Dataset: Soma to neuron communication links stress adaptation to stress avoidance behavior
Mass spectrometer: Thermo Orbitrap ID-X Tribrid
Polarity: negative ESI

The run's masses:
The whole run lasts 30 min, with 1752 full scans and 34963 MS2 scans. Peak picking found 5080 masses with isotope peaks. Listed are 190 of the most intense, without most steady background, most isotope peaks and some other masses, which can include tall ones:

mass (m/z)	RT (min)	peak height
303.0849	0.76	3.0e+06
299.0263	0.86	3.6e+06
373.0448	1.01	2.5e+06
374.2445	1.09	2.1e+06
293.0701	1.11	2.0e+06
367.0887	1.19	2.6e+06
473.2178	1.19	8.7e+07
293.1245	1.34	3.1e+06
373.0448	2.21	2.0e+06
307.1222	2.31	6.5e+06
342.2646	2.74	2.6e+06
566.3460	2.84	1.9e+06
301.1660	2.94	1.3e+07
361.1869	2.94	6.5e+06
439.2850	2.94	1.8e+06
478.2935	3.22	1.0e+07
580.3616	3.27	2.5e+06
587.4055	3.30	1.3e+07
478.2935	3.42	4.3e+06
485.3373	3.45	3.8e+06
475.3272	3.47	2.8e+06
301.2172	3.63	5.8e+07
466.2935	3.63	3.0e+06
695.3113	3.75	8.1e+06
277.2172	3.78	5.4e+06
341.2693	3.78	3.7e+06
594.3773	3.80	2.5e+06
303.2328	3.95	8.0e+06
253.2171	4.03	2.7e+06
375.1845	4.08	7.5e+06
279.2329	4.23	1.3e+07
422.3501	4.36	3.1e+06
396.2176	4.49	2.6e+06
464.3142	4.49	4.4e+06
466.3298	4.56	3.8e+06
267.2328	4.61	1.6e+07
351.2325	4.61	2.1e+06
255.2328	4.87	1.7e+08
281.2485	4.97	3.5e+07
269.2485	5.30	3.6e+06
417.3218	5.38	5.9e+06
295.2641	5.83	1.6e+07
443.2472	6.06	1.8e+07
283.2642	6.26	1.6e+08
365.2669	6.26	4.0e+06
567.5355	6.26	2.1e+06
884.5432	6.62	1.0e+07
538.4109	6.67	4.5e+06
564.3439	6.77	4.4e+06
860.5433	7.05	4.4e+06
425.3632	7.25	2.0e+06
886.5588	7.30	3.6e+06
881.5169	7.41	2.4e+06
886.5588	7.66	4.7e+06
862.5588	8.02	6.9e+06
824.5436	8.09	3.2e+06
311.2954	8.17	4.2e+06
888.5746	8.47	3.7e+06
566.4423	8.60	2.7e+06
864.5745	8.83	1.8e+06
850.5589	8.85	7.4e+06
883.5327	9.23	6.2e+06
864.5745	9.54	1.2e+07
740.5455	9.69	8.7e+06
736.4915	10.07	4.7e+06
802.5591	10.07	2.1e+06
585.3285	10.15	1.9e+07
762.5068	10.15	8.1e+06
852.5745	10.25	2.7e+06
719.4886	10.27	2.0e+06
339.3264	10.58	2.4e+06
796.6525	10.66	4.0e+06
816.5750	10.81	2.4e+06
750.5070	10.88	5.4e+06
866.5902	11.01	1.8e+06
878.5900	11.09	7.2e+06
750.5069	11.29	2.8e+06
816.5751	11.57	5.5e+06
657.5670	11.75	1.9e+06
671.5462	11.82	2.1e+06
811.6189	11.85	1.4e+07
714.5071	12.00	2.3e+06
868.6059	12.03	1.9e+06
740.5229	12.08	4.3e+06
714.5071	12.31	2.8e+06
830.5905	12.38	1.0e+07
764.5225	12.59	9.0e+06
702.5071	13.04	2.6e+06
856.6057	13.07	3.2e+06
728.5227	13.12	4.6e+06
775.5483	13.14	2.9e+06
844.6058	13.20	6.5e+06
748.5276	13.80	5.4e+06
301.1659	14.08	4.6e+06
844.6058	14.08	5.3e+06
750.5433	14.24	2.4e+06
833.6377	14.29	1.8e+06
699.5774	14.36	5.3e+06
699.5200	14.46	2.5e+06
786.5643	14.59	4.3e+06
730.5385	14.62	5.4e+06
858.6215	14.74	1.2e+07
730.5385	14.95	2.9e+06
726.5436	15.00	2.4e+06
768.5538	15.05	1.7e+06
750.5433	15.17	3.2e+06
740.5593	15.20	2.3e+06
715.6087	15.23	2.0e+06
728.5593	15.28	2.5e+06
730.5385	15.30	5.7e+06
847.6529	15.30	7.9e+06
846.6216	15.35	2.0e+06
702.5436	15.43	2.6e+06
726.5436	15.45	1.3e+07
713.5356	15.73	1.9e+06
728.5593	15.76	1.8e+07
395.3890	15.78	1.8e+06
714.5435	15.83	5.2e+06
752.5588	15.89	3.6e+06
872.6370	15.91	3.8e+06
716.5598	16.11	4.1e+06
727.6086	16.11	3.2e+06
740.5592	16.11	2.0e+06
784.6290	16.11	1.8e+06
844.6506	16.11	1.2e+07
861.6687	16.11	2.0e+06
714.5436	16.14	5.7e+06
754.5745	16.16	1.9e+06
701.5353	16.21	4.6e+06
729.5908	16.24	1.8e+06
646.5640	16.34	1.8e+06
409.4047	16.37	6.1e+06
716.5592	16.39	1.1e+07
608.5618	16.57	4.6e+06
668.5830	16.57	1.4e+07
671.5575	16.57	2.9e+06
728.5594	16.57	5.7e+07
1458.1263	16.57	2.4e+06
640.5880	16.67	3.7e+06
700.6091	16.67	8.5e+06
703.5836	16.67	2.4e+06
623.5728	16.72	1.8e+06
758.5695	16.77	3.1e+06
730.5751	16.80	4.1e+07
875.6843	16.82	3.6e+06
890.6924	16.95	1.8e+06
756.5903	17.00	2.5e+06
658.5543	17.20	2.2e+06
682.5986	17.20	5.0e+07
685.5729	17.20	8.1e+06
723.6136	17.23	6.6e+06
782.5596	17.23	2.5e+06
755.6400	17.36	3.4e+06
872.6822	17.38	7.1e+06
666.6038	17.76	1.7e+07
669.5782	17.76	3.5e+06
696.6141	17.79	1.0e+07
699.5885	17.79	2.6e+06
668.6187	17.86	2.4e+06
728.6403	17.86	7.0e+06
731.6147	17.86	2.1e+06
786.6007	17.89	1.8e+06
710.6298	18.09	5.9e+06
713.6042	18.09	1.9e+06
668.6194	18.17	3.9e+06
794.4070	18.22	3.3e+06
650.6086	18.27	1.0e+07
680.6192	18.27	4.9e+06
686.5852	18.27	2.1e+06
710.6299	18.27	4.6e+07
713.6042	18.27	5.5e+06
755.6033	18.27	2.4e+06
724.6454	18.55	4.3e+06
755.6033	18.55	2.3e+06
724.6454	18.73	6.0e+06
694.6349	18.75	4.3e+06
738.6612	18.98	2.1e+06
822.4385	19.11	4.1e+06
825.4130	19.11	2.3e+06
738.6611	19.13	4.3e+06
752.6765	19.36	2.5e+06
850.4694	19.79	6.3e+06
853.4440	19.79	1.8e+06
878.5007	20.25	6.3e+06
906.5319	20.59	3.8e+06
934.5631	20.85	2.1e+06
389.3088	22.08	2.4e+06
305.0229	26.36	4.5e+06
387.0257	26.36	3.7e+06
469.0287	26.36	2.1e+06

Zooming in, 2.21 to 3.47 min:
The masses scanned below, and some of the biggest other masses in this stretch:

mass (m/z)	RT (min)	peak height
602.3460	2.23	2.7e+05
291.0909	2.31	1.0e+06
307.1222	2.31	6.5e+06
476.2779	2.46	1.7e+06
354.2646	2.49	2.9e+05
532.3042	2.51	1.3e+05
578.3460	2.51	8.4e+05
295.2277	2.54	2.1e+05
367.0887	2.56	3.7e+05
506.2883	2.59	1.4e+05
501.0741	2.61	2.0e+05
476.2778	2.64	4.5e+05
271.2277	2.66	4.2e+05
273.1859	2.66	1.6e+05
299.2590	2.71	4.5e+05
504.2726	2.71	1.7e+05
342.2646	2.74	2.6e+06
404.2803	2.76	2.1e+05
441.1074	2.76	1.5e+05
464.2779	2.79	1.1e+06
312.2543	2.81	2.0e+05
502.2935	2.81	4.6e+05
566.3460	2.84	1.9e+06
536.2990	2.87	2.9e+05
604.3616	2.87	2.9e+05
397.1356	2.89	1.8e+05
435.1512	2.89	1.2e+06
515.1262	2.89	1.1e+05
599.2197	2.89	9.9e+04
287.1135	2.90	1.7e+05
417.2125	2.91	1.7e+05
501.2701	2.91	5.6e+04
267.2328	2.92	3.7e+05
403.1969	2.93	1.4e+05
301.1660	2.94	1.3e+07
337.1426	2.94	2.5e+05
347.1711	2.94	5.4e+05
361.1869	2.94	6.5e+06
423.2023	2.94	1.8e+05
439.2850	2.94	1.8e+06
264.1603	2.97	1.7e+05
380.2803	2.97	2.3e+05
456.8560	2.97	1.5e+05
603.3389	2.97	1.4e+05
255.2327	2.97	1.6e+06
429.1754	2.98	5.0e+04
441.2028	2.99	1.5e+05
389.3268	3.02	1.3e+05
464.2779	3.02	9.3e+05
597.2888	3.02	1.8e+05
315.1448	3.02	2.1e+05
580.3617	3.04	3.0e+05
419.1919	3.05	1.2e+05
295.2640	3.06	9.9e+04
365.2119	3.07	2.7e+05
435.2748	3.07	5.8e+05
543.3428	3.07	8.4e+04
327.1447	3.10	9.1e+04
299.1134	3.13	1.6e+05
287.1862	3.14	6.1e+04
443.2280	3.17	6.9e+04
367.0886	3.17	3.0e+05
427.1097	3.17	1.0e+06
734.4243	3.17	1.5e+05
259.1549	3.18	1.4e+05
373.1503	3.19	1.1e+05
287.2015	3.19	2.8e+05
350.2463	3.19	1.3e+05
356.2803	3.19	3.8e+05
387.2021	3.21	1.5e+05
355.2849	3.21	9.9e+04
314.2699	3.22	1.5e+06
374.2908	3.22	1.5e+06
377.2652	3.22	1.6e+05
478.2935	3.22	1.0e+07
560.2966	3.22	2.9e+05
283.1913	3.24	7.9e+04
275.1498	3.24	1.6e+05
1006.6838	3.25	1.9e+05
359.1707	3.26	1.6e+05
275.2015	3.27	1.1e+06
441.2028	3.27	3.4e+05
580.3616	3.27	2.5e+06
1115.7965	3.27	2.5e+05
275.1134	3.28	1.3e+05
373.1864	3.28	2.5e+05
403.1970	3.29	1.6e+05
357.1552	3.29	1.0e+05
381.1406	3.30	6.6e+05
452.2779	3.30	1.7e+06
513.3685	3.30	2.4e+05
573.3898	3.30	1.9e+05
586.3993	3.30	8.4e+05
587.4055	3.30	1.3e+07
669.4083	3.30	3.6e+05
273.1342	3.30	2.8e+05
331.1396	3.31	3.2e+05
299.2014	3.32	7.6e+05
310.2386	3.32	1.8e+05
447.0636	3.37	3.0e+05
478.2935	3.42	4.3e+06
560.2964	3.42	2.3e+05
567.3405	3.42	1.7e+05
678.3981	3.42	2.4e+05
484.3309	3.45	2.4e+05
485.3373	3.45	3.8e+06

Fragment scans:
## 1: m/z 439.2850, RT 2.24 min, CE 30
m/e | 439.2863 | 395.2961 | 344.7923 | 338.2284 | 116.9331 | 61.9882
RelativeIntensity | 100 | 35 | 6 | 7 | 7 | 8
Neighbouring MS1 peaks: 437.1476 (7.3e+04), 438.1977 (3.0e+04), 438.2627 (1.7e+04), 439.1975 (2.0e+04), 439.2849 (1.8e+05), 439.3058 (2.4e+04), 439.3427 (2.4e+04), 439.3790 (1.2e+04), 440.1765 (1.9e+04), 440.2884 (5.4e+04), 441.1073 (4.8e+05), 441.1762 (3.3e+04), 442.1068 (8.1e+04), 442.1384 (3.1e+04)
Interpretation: Ion formula probably C28H39O4-.
Annotated peaks:
  m/z 395.2961 C27H39O2- (CO2 lost)
  m/z 439.2863 precursor

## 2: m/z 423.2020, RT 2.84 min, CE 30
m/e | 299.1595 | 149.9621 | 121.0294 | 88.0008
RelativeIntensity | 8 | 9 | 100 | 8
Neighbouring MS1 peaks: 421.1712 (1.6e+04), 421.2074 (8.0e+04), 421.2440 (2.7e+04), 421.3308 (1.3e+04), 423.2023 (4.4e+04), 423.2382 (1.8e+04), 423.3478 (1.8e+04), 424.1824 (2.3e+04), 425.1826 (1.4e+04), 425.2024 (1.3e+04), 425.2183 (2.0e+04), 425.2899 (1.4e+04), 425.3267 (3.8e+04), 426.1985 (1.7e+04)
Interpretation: Composition C22H31O8-; not identified further.
Annotated peaks:
  m/z 121.0294 C7H5O2-

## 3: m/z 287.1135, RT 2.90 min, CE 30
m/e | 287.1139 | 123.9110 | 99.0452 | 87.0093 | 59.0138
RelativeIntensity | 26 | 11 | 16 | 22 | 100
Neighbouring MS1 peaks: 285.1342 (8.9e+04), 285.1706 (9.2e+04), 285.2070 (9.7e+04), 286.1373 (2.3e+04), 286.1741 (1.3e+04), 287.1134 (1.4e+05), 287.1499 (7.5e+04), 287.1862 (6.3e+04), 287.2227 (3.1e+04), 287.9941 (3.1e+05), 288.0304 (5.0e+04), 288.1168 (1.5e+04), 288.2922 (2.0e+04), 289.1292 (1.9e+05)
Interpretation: Ion formula probably C13H19O7-. The spectrum may be mixed.
Annotated peaks:
  m/z 59.0138 C2H3O2-
  m/z 87.0093 C3H3O3-
  m/z 99.0452 C5H7O2-
  m/z 287.1139 precursor

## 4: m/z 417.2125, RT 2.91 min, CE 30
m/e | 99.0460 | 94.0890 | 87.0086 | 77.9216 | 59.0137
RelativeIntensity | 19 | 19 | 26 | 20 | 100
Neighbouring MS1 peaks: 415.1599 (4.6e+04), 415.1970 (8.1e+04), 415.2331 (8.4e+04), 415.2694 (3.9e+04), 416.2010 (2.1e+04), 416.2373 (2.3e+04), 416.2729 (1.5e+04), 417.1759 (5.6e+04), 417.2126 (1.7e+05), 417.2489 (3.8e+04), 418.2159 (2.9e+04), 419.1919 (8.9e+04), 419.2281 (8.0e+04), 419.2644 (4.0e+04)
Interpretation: Ion formula probably C20H33O9-.
Annotated peaks:
  m/z 59.0137 C2H3O2-
  m/z 87.0086 C3H3O3-
  m/z 99.0460 C5H7O2-

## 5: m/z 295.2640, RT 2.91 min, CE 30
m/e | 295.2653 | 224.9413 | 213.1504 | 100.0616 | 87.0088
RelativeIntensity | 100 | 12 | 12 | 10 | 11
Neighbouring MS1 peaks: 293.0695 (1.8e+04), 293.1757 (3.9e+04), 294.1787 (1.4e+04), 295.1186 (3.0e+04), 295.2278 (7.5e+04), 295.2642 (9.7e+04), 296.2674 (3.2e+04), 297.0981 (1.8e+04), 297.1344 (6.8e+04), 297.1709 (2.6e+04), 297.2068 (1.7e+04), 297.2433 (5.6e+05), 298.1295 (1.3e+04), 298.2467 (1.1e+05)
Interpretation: Composition C19H35O2-; not identified further. A better scan would help confirm this. The spectrum may be mixed.

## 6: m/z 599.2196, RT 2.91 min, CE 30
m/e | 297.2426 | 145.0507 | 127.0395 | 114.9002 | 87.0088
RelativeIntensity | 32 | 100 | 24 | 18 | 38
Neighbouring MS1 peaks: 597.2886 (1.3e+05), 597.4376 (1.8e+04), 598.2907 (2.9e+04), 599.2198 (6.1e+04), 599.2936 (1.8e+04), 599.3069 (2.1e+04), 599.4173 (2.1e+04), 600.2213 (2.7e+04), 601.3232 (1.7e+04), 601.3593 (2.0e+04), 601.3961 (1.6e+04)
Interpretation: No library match. No formula scored well.

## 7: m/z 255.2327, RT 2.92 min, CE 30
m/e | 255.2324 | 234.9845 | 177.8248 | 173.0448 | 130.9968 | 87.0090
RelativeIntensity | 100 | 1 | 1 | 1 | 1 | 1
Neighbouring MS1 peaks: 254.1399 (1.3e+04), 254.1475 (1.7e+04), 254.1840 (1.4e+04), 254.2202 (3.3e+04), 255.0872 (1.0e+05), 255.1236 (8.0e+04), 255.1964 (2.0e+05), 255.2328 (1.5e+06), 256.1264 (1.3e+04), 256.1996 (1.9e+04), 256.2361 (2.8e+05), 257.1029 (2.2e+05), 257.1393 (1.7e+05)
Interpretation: Ion formula probably C16H31O2-. A better scan would help confirm this.

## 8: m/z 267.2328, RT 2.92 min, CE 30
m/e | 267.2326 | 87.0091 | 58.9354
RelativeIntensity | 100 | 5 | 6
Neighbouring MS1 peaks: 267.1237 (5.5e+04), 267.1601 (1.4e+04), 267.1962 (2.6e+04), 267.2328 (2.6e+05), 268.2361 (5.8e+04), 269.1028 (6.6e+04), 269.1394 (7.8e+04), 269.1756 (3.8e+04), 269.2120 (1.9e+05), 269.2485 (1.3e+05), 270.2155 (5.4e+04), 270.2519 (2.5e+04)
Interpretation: Ion formula probably C17H31O2-. A better scan would help confirm this.

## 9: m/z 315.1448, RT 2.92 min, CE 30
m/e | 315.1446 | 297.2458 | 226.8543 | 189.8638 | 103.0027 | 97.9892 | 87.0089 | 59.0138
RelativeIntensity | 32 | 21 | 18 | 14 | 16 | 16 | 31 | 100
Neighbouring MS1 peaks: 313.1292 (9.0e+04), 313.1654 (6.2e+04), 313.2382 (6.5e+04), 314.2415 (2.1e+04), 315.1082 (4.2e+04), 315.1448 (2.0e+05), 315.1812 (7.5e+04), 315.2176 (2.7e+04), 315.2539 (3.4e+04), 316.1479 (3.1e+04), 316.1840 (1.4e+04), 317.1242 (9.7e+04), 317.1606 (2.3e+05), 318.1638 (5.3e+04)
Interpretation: Composition C15H23O7-; not identified further. A better scan would help confirm this.
Annotated peaks:
  m/z 59.0138 C2H3O2-
  m/z 87.0089 C3H3O3-
  m/z 103.0027 C3H3O4-
  m/z 315.1446 precursor

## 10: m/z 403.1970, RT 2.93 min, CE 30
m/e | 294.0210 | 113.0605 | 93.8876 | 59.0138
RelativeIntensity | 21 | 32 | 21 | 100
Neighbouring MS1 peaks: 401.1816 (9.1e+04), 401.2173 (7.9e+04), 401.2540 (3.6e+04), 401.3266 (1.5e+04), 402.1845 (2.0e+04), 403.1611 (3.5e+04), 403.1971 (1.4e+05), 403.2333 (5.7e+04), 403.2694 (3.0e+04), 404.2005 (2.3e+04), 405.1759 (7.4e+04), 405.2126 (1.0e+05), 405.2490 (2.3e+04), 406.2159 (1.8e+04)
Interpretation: Ion formula probably C19H31O9-.
Annotated peaks:
  m/z 59.0138 C2H3O2-
  m/z 113.0605 C6H9O2-

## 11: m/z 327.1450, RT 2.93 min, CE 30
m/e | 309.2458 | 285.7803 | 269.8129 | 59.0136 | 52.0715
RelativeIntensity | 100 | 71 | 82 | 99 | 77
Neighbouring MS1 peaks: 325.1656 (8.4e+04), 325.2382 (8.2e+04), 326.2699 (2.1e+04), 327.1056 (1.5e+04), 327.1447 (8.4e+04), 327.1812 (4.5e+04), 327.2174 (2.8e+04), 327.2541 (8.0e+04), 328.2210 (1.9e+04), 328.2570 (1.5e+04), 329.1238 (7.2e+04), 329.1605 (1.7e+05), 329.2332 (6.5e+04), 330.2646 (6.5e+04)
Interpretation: Composition C16H23O7-; not identified further. A better scan would help confirm this. The spectrum may be mixed.

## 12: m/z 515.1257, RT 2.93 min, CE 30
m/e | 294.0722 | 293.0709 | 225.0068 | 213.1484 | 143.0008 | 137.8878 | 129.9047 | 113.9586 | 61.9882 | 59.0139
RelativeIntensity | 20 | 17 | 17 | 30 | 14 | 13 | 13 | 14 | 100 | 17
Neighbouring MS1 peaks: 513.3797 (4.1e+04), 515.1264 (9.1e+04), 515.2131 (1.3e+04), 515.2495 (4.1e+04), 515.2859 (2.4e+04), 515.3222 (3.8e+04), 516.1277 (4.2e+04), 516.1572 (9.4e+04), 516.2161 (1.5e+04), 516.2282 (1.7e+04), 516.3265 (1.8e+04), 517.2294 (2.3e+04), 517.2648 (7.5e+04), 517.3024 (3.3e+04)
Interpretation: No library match. Tentative formulas, best first: C19H23N4O13-, score 0.41. The spectrum may be mixed.

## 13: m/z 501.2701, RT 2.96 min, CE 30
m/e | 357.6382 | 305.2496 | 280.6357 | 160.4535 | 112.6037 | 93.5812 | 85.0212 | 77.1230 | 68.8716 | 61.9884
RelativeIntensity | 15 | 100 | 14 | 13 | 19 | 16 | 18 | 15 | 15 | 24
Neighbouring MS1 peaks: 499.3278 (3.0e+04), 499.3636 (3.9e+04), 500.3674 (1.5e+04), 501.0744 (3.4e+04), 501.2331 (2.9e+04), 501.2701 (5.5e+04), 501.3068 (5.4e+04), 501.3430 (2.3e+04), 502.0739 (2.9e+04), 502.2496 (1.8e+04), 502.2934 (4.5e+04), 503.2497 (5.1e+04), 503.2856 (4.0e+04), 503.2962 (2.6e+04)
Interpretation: Ion formula probably C25H41O10-. This ion alone may not settle the call. Much of the strong signal is not assigned to this ion. The spectrum may be mixed.

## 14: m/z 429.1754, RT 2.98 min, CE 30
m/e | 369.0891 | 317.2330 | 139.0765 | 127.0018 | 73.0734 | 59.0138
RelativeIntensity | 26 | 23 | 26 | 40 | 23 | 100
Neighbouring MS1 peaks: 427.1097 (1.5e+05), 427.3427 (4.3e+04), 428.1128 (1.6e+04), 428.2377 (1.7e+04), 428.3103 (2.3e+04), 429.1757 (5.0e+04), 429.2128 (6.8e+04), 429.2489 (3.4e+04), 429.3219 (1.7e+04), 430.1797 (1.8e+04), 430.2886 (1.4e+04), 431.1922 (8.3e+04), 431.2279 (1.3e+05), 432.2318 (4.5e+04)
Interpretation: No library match. No formula scored well. The spectrum may be mixed.

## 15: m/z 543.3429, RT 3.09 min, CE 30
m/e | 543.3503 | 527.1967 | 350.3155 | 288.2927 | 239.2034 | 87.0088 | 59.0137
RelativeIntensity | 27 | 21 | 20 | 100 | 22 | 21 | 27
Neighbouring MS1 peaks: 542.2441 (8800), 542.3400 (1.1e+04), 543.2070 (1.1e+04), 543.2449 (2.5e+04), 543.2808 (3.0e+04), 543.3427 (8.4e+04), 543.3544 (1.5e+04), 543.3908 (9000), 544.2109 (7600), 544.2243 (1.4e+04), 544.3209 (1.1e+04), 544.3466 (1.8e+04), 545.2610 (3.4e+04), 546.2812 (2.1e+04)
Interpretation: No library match. No formula scored well. The spectrum may be mixed.

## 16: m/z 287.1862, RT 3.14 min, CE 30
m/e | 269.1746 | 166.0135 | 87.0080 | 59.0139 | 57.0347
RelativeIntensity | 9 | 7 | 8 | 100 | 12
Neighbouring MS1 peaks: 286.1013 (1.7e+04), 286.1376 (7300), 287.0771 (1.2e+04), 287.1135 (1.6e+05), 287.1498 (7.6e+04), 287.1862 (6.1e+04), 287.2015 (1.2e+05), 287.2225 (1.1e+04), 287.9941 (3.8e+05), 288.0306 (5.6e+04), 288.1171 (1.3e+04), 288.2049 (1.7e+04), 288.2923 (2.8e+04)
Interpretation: Composition C15H27O5-; not identified further.
Annotated peaks:
  m/z 57.0347 C3H5O-
  m/z 59.0139 C2H3O2-
  m/z 87.0080 C3H3O3-

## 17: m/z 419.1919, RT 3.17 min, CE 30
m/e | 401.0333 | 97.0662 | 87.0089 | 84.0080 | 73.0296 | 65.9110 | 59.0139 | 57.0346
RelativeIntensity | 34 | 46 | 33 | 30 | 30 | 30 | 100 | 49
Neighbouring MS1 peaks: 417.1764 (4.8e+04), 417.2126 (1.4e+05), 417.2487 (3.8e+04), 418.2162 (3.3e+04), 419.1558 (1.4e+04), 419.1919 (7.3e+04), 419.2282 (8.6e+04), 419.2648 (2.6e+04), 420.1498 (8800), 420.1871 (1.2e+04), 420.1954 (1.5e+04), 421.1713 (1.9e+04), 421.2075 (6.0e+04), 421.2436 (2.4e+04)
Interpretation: Composition C19H31O10-; not identified further.
Annotated peaks:
  m/z 57.0346 C3H5O-
  m/z 59.0139 C2H3O2-
  m/z 73.0296 C3H5O2-
  m/z 87.0089 C3H3O3-
  m/z 97.0662 C6H9O-

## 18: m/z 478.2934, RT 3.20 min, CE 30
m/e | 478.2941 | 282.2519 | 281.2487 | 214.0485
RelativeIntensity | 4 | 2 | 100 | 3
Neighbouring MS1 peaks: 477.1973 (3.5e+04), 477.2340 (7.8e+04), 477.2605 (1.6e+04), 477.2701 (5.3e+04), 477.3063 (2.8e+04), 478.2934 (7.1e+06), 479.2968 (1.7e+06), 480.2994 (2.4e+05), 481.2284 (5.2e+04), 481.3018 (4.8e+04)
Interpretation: Likely formula C23H46NO7P ([M-H]-, ion C23H45NO7P-). Class: Glycerophospholipids.
Annotated peaks:
  m/z 281.2487 C18H33O2-
  m/z 478.2941 precursor

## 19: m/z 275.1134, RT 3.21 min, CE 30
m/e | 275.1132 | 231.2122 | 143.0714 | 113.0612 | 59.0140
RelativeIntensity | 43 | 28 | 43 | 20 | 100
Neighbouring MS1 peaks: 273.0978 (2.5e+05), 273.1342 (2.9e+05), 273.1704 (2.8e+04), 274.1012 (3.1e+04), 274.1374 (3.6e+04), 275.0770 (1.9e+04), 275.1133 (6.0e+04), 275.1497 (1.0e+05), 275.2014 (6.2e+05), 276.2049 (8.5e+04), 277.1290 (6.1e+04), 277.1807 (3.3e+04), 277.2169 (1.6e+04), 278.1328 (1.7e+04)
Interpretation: Composition C12H19O7-; not identified further.
Annotated peaks:
  m/z 59.0140 C2H3O2-
  m/z 113.0612 C6H9O2-
  m/z 143.0714 C7H11O3-
  m/z 275.1132 precursor

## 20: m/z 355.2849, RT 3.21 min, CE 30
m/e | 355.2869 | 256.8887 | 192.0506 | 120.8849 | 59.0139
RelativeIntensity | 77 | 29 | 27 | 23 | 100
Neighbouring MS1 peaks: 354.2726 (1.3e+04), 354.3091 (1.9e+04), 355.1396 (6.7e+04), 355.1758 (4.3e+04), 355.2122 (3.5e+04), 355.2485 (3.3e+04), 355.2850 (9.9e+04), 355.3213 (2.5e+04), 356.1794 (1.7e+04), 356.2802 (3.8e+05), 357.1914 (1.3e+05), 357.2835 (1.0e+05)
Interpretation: Composition C21H39O4-; not identified further.
Annotated peaks:
  m/z 59.0139 C2H3O2-
  m/z 355.2869 precursor

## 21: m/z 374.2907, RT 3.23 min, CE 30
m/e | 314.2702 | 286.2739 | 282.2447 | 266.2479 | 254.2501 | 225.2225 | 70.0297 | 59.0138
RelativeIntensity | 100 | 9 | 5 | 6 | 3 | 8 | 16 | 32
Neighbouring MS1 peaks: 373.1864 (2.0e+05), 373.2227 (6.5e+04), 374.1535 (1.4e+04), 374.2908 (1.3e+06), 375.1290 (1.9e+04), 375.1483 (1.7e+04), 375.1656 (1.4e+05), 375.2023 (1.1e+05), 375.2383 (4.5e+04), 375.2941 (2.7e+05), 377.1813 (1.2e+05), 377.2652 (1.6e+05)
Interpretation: Composition C20H40NO5-; not identified further. Class: Carboxylic acids and derivatives.
Annotated peaks:
  m/z 59.0138 C2H3O2-
  m/z 70.0297 C3H4NO-
  m/z 225.2225 C15H29O-
  m/z 266.2479 C17H32NO-
  m/z 282.2447 C17H32NO2- (C3H8O3 lost)
  m/z 314.2702 C18H36NO3- (C2H4O2 lost)

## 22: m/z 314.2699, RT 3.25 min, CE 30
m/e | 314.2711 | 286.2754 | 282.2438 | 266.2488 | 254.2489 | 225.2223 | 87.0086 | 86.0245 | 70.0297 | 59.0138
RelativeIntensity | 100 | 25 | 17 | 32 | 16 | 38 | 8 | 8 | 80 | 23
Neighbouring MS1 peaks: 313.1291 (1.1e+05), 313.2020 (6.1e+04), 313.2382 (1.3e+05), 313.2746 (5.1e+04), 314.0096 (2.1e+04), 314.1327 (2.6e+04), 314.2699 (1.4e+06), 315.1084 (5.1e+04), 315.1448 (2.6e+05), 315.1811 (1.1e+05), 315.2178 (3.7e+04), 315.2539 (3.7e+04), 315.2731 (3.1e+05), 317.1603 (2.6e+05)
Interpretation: Comes out with scan 21, and together they fit one molecule, C18H37NO3, as [M+CH3COO]- there and [M-H]- here. So this ion is probably C18H36NO3-.
Annotated peaks:
  m/z 59.0138 C2H3O2-
  m/z 70.0297 C3H4NO-
  m/z 86.0245 C3H4NO2-
  m/z 87.0086 C3H3O3-
  m/z 225.2223 C15H29O- (C3H7NO2 lost)
  m/z 254.2489 C16H32NO- (C2H4O2 lost)
  m/z 266.2488 C17H32NO- (CH4O2 lost)
  m/z 282.2438 C17H32NO2- (CH4O lost)
  m/z 286.2754 C17H36NO2- (CO lost)
  m/z 314.2711 precursor

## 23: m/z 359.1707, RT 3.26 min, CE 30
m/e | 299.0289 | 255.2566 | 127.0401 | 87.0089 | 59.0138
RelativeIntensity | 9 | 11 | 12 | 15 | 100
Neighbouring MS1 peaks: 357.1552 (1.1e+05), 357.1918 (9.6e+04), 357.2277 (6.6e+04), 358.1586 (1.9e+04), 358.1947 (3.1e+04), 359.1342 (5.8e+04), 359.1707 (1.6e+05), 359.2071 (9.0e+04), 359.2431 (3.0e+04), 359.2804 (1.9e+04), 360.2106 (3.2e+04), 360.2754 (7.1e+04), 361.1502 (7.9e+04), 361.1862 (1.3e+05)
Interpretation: Composition C17H27O8-; not identified further.
Annotated peaks:
  m/z 59.0138 C2H3O2-
  m/z 87.0089 C3H3O3-
  m/z 127.0401 C6H7O3-

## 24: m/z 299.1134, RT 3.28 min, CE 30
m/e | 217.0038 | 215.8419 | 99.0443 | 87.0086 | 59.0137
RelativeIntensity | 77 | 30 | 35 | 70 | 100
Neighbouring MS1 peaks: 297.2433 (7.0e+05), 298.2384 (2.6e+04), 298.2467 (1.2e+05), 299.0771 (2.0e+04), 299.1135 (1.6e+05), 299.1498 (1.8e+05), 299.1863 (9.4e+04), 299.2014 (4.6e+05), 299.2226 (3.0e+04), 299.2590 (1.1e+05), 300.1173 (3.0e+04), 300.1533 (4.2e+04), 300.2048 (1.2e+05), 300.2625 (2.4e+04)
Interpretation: Composition C14H19O7-; not identified further.
Annotated peaks:
  m/z 59.0137 C2H3O2-
  m/z 87.0086 C3H3O3-
  m/z 99.0443 C5H7O2-

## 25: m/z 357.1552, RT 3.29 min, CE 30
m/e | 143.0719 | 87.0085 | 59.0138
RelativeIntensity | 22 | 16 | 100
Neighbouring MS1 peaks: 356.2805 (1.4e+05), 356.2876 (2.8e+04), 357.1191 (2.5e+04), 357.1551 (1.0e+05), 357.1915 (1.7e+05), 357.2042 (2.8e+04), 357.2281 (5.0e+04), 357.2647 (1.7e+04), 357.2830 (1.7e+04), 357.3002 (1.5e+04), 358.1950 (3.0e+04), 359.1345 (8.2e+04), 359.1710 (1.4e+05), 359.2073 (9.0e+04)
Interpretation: Composition C17H25O8-; not identified further.
Annotated peaks:
  m/z 59.0138 C2H3O2-
  m/z 87.0085 C3H3O3-
  m/z 143.0719 C7H11O3-

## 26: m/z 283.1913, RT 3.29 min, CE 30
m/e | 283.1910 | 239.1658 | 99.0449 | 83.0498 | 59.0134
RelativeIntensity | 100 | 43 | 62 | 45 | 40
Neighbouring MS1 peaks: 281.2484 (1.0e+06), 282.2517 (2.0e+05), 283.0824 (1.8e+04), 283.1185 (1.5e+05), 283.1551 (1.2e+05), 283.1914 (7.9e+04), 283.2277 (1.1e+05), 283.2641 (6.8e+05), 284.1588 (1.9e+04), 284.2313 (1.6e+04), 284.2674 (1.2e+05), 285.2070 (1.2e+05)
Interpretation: Composition C16H27O4-; not identified further.
Annotated peaks:
  m/z 59.0134 C2H3O2-
  m/z 83.0498 C5H7O-
  m/z 99.0449 C5H7O2-
  m/z 239.1658 C14H23O3- (C2H4O lost)
  m/z 283.1910 precursor

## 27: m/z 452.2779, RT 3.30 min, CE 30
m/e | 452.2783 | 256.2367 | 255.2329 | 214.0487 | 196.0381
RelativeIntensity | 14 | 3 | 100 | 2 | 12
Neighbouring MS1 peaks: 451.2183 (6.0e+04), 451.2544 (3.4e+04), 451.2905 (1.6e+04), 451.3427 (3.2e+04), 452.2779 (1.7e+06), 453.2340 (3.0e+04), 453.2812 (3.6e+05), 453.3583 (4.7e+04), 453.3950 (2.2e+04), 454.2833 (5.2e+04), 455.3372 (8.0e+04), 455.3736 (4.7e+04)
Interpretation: Lipid: LPE 16:0 (C21H44NO7P, [M-H]-).
Annotated peaks:
  m/z 196.0381 C5H11NO5P-
  m/z 255.2329 C16H31O2-
  m/z 452.2783 precursor

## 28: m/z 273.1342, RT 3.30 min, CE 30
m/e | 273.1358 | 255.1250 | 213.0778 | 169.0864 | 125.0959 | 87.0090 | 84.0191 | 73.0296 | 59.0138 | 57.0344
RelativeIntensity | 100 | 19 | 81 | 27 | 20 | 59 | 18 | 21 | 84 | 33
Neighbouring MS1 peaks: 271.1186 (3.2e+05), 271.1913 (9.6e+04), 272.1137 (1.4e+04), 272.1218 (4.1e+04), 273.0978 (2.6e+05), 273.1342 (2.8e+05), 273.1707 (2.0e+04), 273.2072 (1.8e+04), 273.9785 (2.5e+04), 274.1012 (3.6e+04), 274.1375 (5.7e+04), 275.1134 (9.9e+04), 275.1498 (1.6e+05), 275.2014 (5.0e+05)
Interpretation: Composition C13H21O6-; not identified further.
Annotated peaks:
  m/z 57.0344 C3H5O-
  m/z 59.0138 C2H3O2-
  m/z 73.0296 C3H5O2-
  m/z 87.0090 C3H3O3-
  m/z 169.0864 C9H13O3-
  m/z 273.1358 precursor

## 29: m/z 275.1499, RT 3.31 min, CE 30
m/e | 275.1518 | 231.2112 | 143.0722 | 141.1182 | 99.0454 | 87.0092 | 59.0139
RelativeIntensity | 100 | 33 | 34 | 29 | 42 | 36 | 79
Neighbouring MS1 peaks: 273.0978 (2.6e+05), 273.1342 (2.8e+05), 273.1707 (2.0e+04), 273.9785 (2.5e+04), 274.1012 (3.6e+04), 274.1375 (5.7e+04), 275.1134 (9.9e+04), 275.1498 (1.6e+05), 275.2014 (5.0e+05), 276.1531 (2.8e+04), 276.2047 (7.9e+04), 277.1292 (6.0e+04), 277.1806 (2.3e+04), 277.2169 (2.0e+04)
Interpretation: Composition C13H23O6-; not identified further.
Annotated peaks:
  m/z 59.0139 C2H3O2-
  m/z 87.0092 C3H3O3-
  m/z 99.0454 C5H7O2-
  m/z 143.0722 C7H11O3-
  m/z 275.1518 precursor

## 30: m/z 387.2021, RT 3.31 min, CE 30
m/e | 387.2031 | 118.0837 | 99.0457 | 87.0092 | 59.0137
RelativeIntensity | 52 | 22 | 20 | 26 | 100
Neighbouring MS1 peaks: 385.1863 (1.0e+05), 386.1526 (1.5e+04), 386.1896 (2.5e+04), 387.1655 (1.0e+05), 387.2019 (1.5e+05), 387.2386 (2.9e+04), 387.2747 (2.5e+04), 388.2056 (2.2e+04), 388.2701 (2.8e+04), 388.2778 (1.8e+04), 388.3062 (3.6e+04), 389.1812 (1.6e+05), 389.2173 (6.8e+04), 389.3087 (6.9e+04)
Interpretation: Composition C19H31O8-; not identified further.
Annotated peaks:
  m/z 59.0137 C2H3O2-
  m/z 87.0092 C3H3O3-
  m/z 99.0457 C5H7O2-
  m/z 387.2031 precursor

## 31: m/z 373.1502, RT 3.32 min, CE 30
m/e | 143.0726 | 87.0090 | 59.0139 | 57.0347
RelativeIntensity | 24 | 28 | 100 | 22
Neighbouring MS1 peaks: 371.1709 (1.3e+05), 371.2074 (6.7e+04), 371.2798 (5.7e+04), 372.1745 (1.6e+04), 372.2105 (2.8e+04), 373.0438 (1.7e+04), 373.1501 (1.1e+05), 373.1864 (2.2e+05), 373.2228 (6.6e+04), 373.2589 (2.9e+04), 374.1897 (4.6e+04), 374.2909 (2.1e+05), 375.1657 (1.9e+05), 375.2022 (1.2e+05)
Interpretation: Composition C17H25O9-; not identified further.
Annotated peaks:
  m/z 57.0347 C3H5O-
  m/z 59.0139 C2H3O2-
  m/z 87.0090 C3H3O3-

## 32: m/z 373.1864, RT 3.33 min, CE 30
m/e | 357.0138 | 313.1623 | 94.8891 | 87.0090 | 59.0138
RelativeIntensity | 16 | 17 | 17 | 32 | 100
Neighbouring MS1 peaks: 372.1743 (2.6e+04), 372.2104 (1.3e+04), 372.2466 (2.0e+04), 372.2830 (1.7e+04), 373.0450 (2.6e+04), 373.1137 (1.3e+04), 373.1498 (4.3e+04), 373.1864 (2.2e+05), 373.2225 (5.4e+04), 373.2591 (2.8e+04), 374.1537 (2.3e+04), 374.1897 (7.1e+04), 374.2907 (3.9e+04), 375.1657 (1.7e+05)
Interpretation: Composition C18H29O8-; not identified further.
Annotated peaks:
  m/z 59.0138 C2H3O2-
  m/z 87.0090 C3H3O3-

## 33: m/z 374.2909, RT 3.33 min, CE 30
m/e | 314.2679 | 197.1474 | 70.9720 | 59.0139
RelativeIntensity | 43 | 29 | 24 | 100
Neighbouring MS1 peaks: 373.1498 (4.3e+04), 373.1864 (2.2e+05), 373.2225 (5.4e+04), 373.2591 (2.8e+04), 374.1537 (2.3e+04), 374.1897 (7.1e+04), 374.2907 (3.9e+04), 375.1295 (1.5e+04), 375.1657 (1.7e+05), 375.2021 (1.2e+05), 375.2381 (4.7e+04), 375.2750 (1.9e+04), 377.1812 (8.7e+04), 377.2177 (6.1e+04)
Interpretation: Composition C20H40NO5-; not identified further.
Annotated peaks:
  m/z 59.0139 C2H3O2-

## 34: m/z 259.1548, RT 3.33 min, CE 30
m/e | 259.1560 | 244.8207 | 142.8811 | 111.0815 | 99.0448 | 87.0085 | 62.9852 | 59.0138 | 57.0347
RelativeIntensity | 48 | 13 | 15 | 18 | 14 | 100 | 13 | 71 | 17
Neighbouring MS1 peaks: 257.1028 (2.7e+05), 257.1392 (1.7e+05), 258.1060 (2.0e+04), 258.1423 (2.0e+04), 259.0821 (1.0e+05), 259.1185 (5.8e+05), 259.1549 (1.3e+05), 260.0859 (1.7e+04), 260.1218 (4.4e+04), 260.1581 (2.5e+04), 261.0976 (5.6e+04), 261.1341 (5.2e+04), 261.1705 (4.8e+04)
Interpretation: Composition C13H23O5-; not identified further.
Annotated peaks:
  m/z 57.0347 C3H5O-
  m/z 59.0138 C2H3O2-
  m/z 87.0085 C3H3O3-
  m/z 99.0448 C5H7O2-
  m/z 111.0815 C7H11O-
  m/z 259.1560 precursor

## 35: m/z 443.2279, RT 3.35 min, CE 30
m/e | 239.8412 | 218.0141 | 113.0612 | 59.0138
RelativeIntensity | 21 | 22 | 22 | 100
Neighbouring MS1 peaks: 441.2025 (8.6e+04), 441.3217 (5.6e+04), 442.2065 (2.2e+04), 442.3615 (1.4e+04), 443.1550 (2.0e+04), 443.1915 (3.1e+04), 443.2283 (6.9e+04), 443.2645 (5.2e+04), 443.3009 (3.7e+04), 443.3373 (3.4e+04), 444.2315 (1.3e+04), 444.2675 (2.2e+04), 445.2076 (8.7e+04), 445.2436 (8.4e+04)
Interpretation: Composition C22H35O9-; not identified further. This ion alone may not settle the call.
Annotated peaks:
  m/z 59.0138 C2H3O2-
  m/z 113.0612 C6H9O2-

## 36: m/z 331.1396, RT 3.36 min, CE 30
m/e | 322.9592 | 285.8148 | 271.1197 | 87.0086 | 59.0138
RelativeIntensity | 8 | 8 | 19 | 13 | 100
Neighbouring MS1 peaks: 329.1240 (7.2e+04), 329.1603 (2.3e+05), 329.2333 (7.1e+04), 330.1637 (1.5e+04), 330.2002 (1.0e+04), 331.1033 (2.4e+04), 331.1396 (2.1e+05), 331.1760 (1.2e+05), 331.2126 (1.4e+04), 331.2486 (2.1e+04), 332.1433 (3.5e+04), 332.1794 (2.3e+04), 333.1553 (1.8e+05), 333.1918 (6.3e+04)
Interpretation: Composition C15H23O8-; not identified further.
Annotated peaks:
  m/z 59.0138 C2H3O2-
  m/z 87.0086 C3H3O3-

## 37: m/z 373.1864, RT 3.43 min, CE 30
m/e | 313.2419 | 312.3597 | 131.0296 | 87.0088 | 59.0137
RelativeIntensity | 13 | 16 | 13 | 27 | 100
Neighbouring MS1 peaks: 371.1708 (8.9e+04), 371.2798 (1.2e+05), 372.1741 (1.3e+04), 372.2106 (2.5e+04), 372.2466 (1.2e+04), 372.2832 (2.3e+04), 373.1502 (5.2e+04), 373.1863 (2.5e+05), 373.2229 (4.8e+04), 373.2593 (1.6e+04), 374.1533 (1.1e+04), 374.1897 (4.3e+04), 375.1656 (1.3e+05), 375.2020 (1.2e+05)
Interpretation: Composition C18H29O8-; not identified further.
Annotated peaks:
  m/z 59.0137 C2H3O2-
  m/z 87.0088 C3H3O3-

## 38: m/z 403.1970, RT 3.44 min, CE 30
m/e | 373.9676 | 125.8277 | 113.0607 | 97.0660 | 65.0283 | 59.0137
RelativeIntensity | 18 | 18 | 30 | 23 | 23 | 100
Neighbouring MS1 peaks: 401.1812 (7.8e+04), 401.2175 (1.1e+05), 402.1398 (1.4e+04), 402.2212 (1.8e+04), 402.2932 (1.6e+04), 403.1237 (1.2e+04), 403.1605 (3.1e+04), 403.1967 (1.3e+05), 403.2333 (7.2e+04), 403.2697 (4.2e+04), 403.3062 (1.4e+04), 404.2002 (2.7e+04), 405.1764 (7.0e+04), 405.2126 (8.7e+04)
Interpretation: Composition C19H31O9-; not identified further.
Annotated peaks:
  m/z 59.0137 C2H3O2-
  m/z 97.0660 C6H9O-
  m/z 113.0607 C6H9O2-

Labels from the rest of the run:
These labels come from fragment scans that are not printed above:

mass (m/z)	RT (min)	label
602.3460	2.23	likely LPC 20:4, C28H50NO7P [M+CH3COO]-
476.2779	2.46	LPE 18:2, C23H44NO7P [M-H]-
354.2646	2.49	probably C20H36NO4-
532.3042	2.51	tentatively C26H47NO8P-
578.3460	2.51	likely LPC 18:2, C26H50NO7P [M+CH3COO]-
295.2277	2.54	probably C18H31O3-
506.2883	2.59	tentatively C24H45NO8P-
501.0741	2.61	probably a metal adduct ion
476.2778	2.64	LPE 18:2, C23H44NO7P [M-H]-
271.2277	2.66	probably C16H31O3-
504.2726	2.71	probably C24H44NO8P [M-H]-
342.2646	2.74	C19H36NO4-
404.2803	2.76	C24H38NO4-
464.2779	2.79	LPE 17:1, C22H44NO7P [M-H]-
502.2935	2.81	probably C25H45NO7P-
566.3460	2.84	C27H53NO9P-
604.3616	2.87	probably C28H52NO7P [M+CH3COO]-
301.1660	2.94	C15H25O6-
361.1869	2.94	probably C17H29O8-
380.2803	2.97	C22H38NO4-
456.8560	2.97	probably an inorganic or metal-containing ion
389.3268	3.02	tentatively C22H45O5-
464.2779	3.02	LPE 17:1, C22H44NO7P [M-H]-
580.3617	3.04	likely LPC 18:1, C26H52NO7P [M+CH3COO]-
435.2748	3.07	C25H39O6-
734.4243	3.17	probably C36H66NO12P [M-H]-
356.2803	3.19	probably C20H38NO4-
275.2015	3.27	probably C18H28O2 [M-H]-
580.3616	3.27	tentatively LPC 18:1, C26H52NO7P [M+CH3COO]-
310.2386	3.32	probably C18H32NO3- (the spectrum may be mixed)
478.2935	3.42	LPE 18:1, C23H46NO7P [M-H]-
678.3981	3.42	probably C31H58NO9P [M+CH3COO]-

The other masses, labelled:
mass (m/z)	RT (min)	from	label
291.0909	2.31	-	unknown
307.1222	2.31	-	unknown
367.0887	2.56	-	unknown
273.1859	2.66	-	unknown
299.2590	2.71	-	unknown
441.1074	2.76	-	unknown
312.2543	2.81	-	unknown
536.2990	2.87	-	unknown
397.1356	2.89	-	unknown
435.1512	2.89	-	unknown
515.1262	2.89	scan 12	unknown
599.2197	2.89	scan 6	unknown
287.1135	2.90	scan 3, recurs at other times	tentatively C13H19O7- (the spectrum may be mixed) (perhaps background, or a peak's tail)
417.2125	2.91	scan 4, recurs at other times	tentatively C20H33O9- (perhaps background, or a peak's tail)
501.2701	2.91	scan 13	tentatively C25H41O10- (the spectrum may be mixed)
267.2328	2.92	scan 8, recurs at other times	tentatively C17H31O2- (perhaps background, or a peak's tail)
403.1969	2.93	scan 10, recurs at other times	tentatively C19H31O9- (perhaps background, or a peak's tail)
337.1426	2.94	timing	probably [M+Cl]- of the molecule that gives 301.1660 (C15H26O6)
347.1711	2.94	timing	probably [M+HCOO]- of the molecule that gives 301.1660 (C15H26O6)
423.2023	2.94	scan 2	C22H31O8-
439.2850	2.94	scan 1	tentatively C28H39O4-
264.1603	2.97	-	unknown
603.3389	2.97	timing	probably [2M-H]- of the molecule that gives 301.1660 (C15H26O6)
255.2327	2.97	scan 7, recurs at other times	tentatively C16H31O2- (perhaps background, or a peak's tail)
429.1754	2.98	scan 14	unknown
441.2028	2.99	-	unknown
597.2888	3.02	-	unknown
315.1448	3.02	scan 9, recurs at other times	probably C15H23O7- (perhaps background, or a peak's tail)
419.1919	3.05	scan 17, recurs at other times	C19H31O10- (perhaps background, or a peak's tail)
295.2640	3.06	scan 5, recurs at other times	probably C19H35O2- (the spectrum may be mixed) (perhaps background, or a peak's tail)
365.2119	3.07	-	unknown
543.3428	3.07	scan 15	unknown
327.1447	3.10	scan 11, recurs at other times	probably C16H23O7- (the spectrum may be mixed) (perhaps background, or a peak's tail)
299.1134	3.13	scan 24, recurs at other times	C14H19O7- (perhaps background, or a peak's tail)
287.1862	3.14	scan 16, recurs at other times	C15H27O5- (perhaps background, or a peak's tail)
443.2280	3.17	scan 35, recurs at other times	probably C22H35O9- (perhaps background, or a peak's tail)
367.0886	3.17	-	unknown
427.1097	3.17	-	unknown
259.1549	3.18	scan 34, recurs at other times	C13H23O5- (perhaps background, or a peak's tail)
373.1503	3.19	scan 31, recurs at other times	C17H25O9- (perhaps background, or a peak's tail)
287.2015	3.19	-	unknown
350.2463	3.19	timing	probably [M+Cl]- of the molecule that gives 314.2699 (C18H37NO3)
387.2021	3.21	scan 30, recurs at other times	C19H31O8- (perhaps background, or a peak's tail)
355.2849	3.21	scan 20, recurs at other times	C21H39O4- (perhaps background, or a peak's tail)
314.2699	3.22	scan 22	C18H36NO3-, which with 350.2463 and 377.2652 fits [M-H]- of C18H37NO3
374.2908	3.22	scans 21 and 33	C20H40NO5-
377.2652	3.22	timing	probably [M+NO3]- of the molecule that gives 314.2699 (C18H37NO3)
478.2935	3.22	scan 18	probably C23H46NO7P [M-H]-
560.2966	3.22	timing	probably [M-H+CH3COONa]- of the molecule that gives 478.2935 (C23H46NO7P)
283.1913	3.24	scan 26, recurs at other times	C16H27O4- (perhaps background, or a peak's tail)
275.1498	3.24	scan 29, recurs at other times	C13H23O6- (perhaps background, or a peak's tail)
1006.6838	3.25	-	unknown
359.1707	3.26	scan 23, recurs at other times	C17H27O8- (perhaps background, or a peak's tail)
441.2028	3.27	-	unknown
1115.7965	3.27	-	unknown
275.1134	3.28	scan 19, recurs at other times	C12H19O7- (perhaps background, or a peak's tail)
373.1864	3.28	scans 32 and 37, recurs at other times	C18H29O8- (perhaps background, or a peak's tail)
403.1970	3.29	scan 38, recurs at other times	C19H31O9- (perhaps background, or a peak's tail)
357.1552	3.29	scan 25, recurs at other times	C17H25O8- (perhaps background, or a peak's tail)
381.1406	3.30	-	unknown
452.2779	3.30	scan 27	LPE 16:0, C21H44NO7P [M-H]-
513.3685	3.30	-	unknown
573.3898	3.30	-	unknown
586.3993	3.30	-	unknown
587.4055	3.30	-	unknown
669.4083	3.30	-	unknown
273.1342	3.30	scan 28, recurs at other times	C13H21O6- (perhaps background, or a peak's tail)
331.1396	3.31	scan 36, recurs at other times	C15H23O8- (perhaps background, or a peak's tail)
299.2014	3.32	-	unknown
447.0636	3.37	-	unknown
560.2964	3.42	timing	probably [M-H+CH3COONa]- of the molecule that gives 478.2935 (LPE 18:1)
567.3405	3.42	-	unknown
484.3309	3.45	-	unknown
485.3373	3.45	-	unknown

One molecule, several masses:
- At 2.94 min, 4 masses probably come from one molecule, C15H26O6: 301.1660 [M-H]-, 347.1711 [M+HCOO]-, 337.1426 [M+Cl]- and 603.3389 [2M-H]-.
- At 3.22 min, 2 masses probably come from one molecule, C23H46NO7P: 478.2935 [M-H]- and 560.2966 [M-H+CH3COONa]-.
- At 3.22 min, 3 masses probably come from one molecule, C18H37NO3: 314.2699 [M-H]-, 350.2463 [M+Cl]- and 377.2652 [M+NO3]-.
- At 3.42 min, 2 masses probably come from one molecule, LPE 18:1 (C23H46NO7P): 478.2935 [M-H]- and 560.2964 [M-H+CH3COONa]-.